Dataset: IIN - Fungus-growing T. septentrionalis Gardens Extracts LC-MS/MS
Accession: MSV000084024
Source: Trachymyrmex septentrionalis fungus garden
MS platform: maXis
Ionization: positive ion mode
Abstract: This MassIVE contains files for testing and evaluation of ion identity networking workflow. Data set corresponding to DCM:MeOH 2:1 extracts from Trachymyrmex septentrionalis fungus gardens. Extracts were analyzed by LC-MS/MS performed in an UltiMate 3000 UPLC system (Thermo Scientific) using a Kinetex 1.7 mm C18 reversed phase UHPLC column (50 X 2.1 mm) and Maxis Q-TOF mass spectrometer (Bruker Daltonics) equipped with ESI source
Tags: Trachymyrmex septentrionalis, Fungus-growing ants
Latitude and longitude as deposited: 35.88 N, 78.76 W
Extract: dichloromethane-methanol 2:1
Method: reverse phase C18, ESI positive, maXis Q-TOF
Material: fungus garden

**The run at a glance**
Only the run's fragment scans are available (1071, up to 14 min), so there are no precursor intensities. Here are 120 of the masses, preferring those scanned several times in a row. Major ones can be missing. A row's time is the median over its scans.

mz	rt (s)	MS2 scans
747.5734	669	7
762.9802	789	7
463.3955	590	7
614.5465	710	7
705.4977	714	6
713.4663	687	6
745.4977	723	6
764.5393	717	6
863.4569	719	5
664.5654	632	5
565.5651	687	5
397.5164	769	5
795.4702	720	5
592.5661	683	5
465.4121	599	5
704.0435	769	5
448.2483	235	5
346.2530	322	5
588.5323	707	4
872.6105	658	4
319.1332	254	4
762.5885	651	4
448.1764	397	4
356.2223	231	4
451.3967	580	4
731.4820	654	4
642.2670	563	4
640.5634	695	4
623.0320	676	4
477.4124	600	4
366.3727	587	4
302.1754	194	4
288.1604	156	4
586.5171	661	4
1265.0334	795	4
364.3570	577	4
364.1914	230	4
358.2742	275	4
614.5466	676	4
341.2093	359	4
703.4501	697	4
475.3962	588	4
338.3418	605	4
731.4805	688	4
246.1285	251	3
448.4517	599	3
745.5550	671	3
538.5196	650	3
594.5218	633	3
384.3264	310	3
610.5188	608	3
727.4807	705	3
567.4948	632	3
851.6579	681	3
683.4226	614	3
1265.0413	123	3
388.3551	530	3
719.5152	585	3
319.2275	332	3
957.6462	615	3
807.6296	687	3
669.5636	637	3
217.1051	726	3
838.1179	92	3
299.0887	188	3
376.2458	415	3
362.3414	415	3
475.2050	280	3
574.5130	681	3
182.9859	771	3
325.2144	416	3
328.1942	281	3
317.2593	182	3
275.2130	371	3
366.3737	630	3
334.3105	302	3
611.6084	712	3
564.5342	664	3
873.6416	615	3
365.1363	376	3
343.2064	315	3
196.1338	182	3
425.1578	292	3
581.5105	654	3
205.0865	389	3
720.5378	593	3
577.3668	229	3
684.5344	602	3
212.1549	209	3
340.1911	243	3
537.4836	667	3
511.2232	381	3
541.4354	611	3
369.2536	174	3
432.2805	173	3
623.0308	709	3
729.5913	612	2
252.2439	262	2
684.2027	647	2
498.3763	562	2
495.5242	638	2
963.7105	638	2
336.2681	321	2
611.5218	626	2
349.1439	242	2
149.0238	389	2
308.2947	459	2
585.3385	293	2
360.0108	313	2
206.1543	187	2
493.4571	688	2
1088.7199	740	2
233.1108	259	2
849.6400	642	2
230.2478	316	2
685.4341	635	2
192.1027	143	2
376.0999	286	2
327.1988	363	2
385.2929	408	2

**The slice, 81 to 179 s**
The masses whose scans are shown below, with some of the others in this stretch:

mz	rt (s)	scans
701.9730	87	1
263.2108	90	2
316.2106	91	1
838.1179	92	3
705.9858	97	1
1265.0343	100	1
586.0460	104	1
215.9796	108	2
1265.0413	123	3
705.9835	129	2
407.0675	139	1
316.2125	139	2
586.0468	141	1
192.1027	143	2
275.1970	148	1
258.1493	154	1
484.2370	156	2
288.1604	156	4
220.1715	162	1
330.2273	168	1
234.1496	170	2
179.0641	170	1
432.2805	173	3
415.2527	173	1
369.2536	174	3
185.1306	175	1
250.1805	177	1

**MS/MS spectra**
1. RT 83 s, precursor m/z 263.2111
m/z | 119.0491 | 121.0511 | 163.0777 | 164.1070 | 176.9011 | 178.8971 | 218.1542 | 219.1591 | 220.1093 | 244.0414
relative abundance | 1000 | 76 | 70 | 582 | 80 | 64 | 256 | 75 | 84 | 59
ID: Mass differences fit C2H7N to 218.1542. Tentative formulas, best first: C16H27N2O+ 0.77. If right, neutral C16H26N2O, [M+H]+. Under C16H27N2O+: peaks explained: 218.1542 C14H20NO+, 164.1070 C10H14NO+, 119.0491 C8H7O+. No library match.

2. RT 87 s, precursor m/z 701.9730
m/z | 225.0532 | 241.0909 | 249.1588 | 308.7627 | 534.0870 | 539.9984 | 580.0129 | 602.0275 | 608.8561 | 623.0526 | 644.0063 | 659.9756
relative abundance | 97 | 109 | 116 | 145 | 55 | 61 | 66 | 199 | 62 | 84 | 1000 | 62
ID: C20H23BrFKNO18+ fits the precursor's mass; [M+K]+ of C20H23BrFNO18. Structure not assigned.
Fragment ions:
m/z 241.0909 C8H17O8+
m/z 534.0870 C20H21FNO15+
m/z 580.0129 C16H23BrNO17+
m/z 644.0063 C20H23BrNO18+

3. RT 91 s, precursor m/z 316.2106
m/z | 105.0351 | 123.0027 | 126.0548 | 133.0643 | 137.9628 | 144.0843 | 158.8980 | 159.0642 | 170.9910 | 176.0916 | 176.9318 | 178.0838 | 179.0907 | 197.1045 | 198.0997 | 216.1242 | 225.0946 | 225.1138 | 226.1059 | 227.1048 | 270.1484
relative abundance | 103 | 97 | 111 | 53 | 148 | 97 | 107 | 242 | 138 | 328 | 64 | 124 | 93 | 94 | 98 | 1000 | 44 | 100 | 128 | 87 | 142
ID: Ion formula probably C16H30NO5+. This spectrum alone may not be enough to confirm it. (p = 0.70).
Structure candidates for C16H29NO5 [M+H]+, most likely first:
COC(=O)CCC(=O)OCCN1C(C)(C)CC(O)CC1(C)C: 0.44
other: 0.56
Fragment ions:
m/z 126.0548 C6H8NO2+
m/z 133.0643 C9H9O+
m/z 159.0642 C7H11O4+
m/z 176.0916 C7H14NO4+
m/z 179.0907 C7H15O5+
m/z 216.1242 C10H18NO4+

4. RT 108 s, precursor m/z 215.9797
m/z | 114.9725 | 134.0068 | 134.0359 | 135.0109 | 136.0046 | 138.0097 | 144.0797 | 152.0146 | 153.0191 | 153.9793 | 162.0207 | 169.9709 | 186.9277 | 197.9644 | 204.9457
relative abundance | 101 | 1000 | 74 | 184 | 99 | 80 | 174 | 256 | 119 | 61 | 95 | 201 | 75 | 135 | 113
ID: Tentatively 2-Benzothiazolesulfonic acid, O=S(=O)(O)c1nc2ccccc2s1 (C7H5NO3S2, [M+H]+).

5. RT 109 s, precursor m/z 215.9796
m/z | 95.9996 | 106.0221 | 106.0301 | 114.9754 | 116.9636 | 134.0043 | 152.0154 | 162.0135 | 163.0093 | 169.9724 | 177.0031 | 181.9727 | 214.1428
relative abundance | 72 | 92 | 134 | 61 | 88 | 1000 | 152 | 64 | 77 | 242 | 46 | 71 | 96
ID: Likely formula C7H5NO3S2 ([M+H]+, ion C7H6NO3S2+).

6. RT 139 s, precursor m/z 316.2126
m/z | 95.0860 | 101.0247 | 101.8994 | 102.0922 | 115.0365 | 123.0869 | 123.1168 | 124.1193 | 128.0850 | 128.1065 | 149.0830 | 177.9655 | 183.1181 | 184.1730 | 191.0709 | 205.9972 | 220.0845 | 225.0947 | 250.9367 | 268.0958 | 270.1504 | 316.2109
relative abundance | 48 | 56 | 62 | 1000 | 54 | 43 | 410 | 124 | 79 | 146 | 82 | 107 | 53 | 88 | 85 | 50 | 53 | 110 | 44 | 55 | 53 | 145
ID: Ion formula probably C16H30NO5+. A better scan would help confirm this. (p = 0.86).
Fragment ions:
m/z 95.0860 C7H11+
m/z 102.0922 C5H12NO+
m/z 123.1168 C9H15+
m/z 128.1065 C7H14NO+
m/z 183.1181 C14H15+
m/z 316.2109 precursor

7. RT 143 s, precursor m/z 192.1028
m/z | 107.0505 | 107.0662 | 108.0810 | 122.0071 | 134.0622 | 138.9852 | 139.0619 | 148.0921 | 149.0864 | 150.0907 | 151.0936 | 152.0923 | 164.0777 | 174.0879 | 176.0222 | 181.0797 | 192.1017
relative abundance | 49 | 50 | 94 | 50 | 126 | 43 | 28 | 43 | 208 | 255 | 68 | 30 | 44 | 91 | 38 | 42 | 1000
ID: Composition C11H14NO2+; not identified further.

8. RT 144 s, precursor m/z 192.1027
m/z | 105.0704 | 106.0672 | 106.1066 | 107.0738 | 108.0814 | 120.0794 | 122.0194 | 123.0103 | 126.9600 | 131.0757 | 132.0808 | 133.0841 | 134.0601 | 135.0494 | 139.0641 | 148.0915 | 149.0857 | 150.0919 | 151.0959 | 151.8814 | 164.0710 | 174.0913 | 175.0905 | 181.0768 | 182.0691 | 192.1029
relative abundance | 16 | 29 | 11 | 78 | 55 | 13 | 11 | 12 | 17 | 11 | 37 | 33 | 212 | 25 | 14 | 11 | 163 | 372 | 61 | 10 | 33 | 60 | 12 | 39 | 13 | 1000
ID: Composition C11H14NO2+; not identified further. (p = 1.00). Likely class: Pyridines and derivatives.
Fragment ions:
m/z 105.0704 C8H9+
m/z 108.0814 C7H10N+
m/z 132.0808 C9H10N+
m/z 134.0601 C8H8NO+
m/z 150.0919 C9H12NO+
m/z 164.0710 C9H10NO2+
m/z 174.0913 C11H12NO+
m/z 192.1029 precursor

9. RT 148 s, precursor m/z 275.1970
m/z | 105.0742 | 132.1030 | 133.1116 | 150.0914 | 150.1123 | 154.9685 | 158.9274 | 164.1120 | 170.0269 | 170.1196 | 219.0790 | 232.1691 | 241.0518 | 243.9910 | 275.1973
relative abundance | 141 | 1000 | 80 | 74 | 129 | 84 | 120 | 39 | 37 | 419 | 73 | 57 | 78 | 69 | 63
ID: Low-mass fragments fit 150.1123 C6H16NO3+, 132.1030 C6H14NO2+. Formula: undetermined. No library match.

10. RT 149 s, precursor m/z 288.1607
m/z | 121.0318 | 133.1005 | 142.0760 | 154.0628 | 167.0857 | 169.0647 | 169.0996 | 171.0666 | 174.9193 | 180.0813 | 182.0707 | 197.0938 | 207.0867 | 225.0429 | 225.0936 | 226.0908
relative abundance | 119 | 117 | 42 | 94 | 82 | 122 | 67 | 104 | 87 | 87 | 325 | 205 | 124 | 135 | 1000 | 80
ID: Composition C17H22NO3+; not identified further. A better scan would help confirm this. Much of the strong signal is not assigned to this ion.

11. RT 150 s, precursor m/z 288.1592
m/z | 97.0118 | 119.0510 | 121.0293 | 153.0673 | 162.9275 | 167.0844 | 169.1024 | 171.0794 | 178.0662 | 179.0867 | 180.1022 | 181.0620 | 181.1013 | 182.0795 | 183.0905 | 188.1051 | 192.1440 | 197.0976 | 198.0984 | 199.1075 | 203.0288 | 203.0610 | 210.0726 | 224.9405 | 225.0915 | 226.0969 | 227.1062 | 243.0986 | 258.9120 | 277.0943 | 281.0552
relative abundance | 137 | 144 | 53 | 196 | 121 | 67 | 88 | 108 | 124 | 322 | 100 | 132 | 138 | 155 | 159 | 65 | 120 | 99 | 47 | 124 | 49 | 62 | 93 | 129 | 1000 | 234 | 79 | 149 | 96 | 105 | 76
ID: Composition C17H22NO3+; not identified further.

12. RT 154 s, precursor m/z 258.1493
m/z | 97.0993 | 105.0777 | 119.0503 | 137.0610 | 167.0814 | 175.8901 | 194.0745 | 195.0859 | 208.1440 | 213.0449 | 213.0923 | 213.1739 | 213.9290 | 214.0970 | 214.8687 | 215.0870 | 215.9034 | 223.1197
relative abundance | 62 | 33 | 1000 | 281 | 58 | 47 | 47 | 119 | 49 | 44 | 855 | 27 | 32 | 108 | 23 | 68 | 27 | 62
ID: Composition C16H20NO2+; not identified further. (p = 1.00). Likely class: Benzene and substituted derivatives.
Fragment ions:
m/z 119.0503 C8H7O+
m/z 213.0923 C14H13O2+

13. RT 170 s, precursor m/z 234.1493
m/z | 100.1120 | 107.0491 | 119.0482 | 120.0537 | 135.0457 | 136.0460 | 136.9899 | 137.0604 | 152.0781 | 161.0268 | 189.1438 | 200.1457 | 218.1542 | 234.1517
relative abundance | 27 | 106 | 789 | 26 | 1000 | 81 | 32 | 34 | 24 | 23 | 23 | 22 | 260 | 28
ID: Ion formula probably C14H20NO2+. A better scan would help confirm this.

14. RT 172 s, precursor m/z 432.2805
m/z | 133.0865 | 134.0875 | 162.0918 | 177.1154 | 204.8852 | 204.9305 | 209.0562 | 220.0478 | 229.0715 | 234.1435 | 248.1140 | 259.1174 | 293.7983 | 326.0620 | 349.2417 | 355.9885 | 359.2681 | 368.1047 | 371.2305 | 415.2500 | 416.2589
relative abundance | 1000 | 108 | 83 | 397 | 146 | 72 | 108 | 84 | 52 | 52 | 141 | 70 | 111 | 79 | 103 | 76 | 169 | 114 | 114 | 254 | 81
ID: Ion formula probably C18H42NO10+. This spectrum alone may not be enough to confirm it. (p = 0.71).
Fragment ions:
m/z 133.0865 C6H13O3+
m/z 162.0918 C10H12NO+
m/z 229.0715 C10H13O6+
m/z 371.2305 C16H35O9+
m/z 415.2500 C18H39O10+

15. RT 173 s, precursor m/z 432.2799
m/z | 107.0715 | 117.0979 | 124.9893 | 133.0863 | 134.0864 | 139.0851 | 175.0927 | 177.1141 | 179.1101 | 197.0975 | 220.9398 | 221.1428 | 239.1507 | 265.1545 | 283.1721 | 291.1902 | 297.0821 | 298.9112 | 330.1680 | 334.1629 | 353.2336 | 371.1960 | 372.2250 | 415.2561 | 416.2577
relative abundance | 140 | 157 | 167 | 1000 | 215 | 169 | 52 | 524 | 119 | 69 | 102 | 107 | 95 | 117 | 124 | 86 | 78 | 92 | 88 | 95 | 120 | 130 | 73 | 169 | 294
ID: Ion formula probably C18H42NO10+. This spectrum alone may not be enough to confirm it. (p = 0.66).
Fragment ions:
m/z 107.0715 C4H11O3+
m/z 133.0863 C6H13O3+
m/z 197.0975 C14H13O+
m/z 239.1507 C10H23O6+
m/z 372.2250 C15H34NO9+
m/z 415.2561 C18H39O10+

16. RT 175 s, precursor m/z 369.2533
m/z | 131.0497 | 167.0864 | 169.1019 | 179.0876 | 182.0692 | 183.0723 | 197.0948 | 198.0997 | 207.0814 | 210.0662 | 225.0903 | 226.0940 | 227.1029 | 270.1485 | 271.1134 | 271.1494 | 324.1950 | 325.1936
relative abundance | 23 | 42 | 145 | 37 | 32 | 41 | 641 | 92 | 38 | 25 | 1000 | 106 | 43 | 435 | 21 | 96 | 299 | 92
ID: Likely formula C23H32N2O2 ([M+H]+, ion C23H33N2O2+). (p = 0.93). Likely class: Benzene and substituted derivatives.
Fragment ions:
m/z 167.0864 C13H11+
m/z 169.1019 C13H13+
m/z 197.0948 C14H13O+
m/z 225.0903 C15H13O2+
m/z 270.1485 C17H20NO2+
m/z 324.1950 C21H26NO2+
m/z 325.1936 C20H25N2O2+

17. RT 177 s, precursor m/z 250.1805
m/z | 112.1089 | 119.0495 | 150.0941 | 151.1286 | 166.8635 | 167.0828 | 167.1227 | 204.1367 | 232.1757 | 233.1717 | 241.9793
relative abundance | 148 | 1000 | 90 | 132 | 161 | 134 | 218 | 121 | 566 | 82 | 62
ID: Likely formula C15H23NO2 ([M+H]+, ion C15H24NO2+). Much of the strong signal is not assigned to this ion.

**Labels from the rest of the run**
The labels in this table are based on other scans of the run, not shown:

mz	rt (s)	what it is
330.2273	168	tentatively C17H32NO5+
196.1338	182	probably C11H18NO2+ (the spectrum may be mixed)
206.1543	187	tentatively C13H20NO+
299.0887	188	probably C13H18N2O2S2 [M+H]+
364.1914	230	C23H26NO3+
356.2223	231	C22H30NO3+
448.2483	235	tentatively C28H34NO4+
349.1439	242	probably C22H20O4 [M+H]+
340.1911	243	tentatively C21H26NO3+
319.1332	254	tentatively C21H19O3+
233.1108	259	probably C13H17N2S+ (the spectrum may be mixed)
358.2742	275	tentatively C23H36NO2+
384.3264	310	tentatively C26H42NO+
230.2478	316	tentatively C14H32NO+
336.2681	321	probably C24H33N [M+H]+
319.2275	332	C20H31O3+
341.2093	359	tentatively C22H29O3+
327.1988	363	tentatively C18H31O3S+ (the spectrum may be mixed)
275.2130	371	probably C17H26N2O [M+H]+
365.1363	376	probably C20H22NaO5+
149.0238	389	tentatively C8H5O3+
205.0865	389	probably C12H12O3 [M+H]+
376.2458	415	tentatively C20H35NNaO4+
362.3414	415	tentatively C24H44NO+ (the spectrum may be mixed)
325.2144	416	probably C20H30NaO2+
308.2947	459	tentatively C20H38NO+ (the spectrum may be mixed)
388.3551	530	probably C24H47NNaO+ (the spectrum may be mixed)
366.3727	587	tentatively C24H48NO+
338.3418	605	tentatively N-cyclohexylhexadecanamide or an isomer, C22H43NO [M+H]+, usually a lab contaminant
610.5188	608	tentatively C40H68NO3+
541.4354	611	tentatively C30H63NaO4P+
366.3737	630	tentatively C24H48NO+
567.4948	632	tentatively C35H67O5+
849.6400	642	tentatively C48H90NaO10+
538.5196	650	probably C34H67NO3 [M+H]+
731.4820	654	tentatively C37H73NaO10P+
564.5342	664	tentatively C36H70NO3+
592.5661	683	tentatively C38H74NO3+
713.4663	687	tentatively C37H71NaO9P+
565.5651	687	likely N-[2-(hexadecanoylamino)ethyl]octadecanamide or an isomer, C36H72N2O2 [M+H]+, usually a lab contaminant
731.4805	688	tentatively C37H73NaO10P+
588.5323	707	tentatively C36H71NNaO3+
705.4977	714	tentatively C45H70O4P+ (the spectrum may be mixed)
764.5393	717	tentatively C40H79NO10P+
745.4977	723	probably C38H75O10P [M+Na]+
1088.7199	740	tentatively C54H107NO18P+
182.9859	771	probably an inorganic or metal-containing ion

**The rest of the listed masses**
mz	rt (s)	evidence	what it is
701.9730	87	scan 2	probably C20H23BrFNO18 [M+K]+
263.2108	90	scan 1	unlabelled
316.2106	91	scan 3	tentatively C16H30NO5+
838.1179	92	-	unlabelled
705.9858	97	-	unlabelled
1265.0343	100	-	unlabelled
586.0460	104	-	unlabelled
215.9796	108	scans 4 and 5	tentatively 2-Benzothiazolesulfonic acid, C7H5NO3S2 [M+H]+, usually a lab contaminant
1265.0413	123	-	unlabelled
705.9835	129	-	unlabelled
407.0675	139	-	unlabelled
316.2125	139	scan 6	tentatively C16H30NO5+
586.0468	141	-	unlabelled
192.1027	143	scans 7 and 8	probably C11H14NO2+
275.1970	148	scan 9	unlabelled
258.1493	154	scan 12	C16H20NO2+
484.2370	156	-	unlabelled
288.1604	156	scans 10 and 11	probably C17H22NO3+ (the spectrum may be mixed)
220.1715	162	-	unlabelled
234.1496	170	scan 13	tentatively C14H20NO2+
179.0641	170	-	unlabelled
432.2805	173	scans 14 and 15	tentatively C18H42NO10+, in a PEG-type series, so probably a contaminant
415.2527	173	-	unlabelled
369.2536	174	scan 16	probably C23H32N2O2 [M+H]+
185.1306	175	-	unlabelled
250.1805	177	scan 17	probably C15H23NO2 [M+H]+ (the spectrum may be mixed)
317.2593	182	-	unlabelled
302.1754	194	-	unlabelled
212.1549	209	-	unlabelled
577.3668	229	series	likely an ethoxylated polymer, in a series 44.026 Da apart in neutral mass
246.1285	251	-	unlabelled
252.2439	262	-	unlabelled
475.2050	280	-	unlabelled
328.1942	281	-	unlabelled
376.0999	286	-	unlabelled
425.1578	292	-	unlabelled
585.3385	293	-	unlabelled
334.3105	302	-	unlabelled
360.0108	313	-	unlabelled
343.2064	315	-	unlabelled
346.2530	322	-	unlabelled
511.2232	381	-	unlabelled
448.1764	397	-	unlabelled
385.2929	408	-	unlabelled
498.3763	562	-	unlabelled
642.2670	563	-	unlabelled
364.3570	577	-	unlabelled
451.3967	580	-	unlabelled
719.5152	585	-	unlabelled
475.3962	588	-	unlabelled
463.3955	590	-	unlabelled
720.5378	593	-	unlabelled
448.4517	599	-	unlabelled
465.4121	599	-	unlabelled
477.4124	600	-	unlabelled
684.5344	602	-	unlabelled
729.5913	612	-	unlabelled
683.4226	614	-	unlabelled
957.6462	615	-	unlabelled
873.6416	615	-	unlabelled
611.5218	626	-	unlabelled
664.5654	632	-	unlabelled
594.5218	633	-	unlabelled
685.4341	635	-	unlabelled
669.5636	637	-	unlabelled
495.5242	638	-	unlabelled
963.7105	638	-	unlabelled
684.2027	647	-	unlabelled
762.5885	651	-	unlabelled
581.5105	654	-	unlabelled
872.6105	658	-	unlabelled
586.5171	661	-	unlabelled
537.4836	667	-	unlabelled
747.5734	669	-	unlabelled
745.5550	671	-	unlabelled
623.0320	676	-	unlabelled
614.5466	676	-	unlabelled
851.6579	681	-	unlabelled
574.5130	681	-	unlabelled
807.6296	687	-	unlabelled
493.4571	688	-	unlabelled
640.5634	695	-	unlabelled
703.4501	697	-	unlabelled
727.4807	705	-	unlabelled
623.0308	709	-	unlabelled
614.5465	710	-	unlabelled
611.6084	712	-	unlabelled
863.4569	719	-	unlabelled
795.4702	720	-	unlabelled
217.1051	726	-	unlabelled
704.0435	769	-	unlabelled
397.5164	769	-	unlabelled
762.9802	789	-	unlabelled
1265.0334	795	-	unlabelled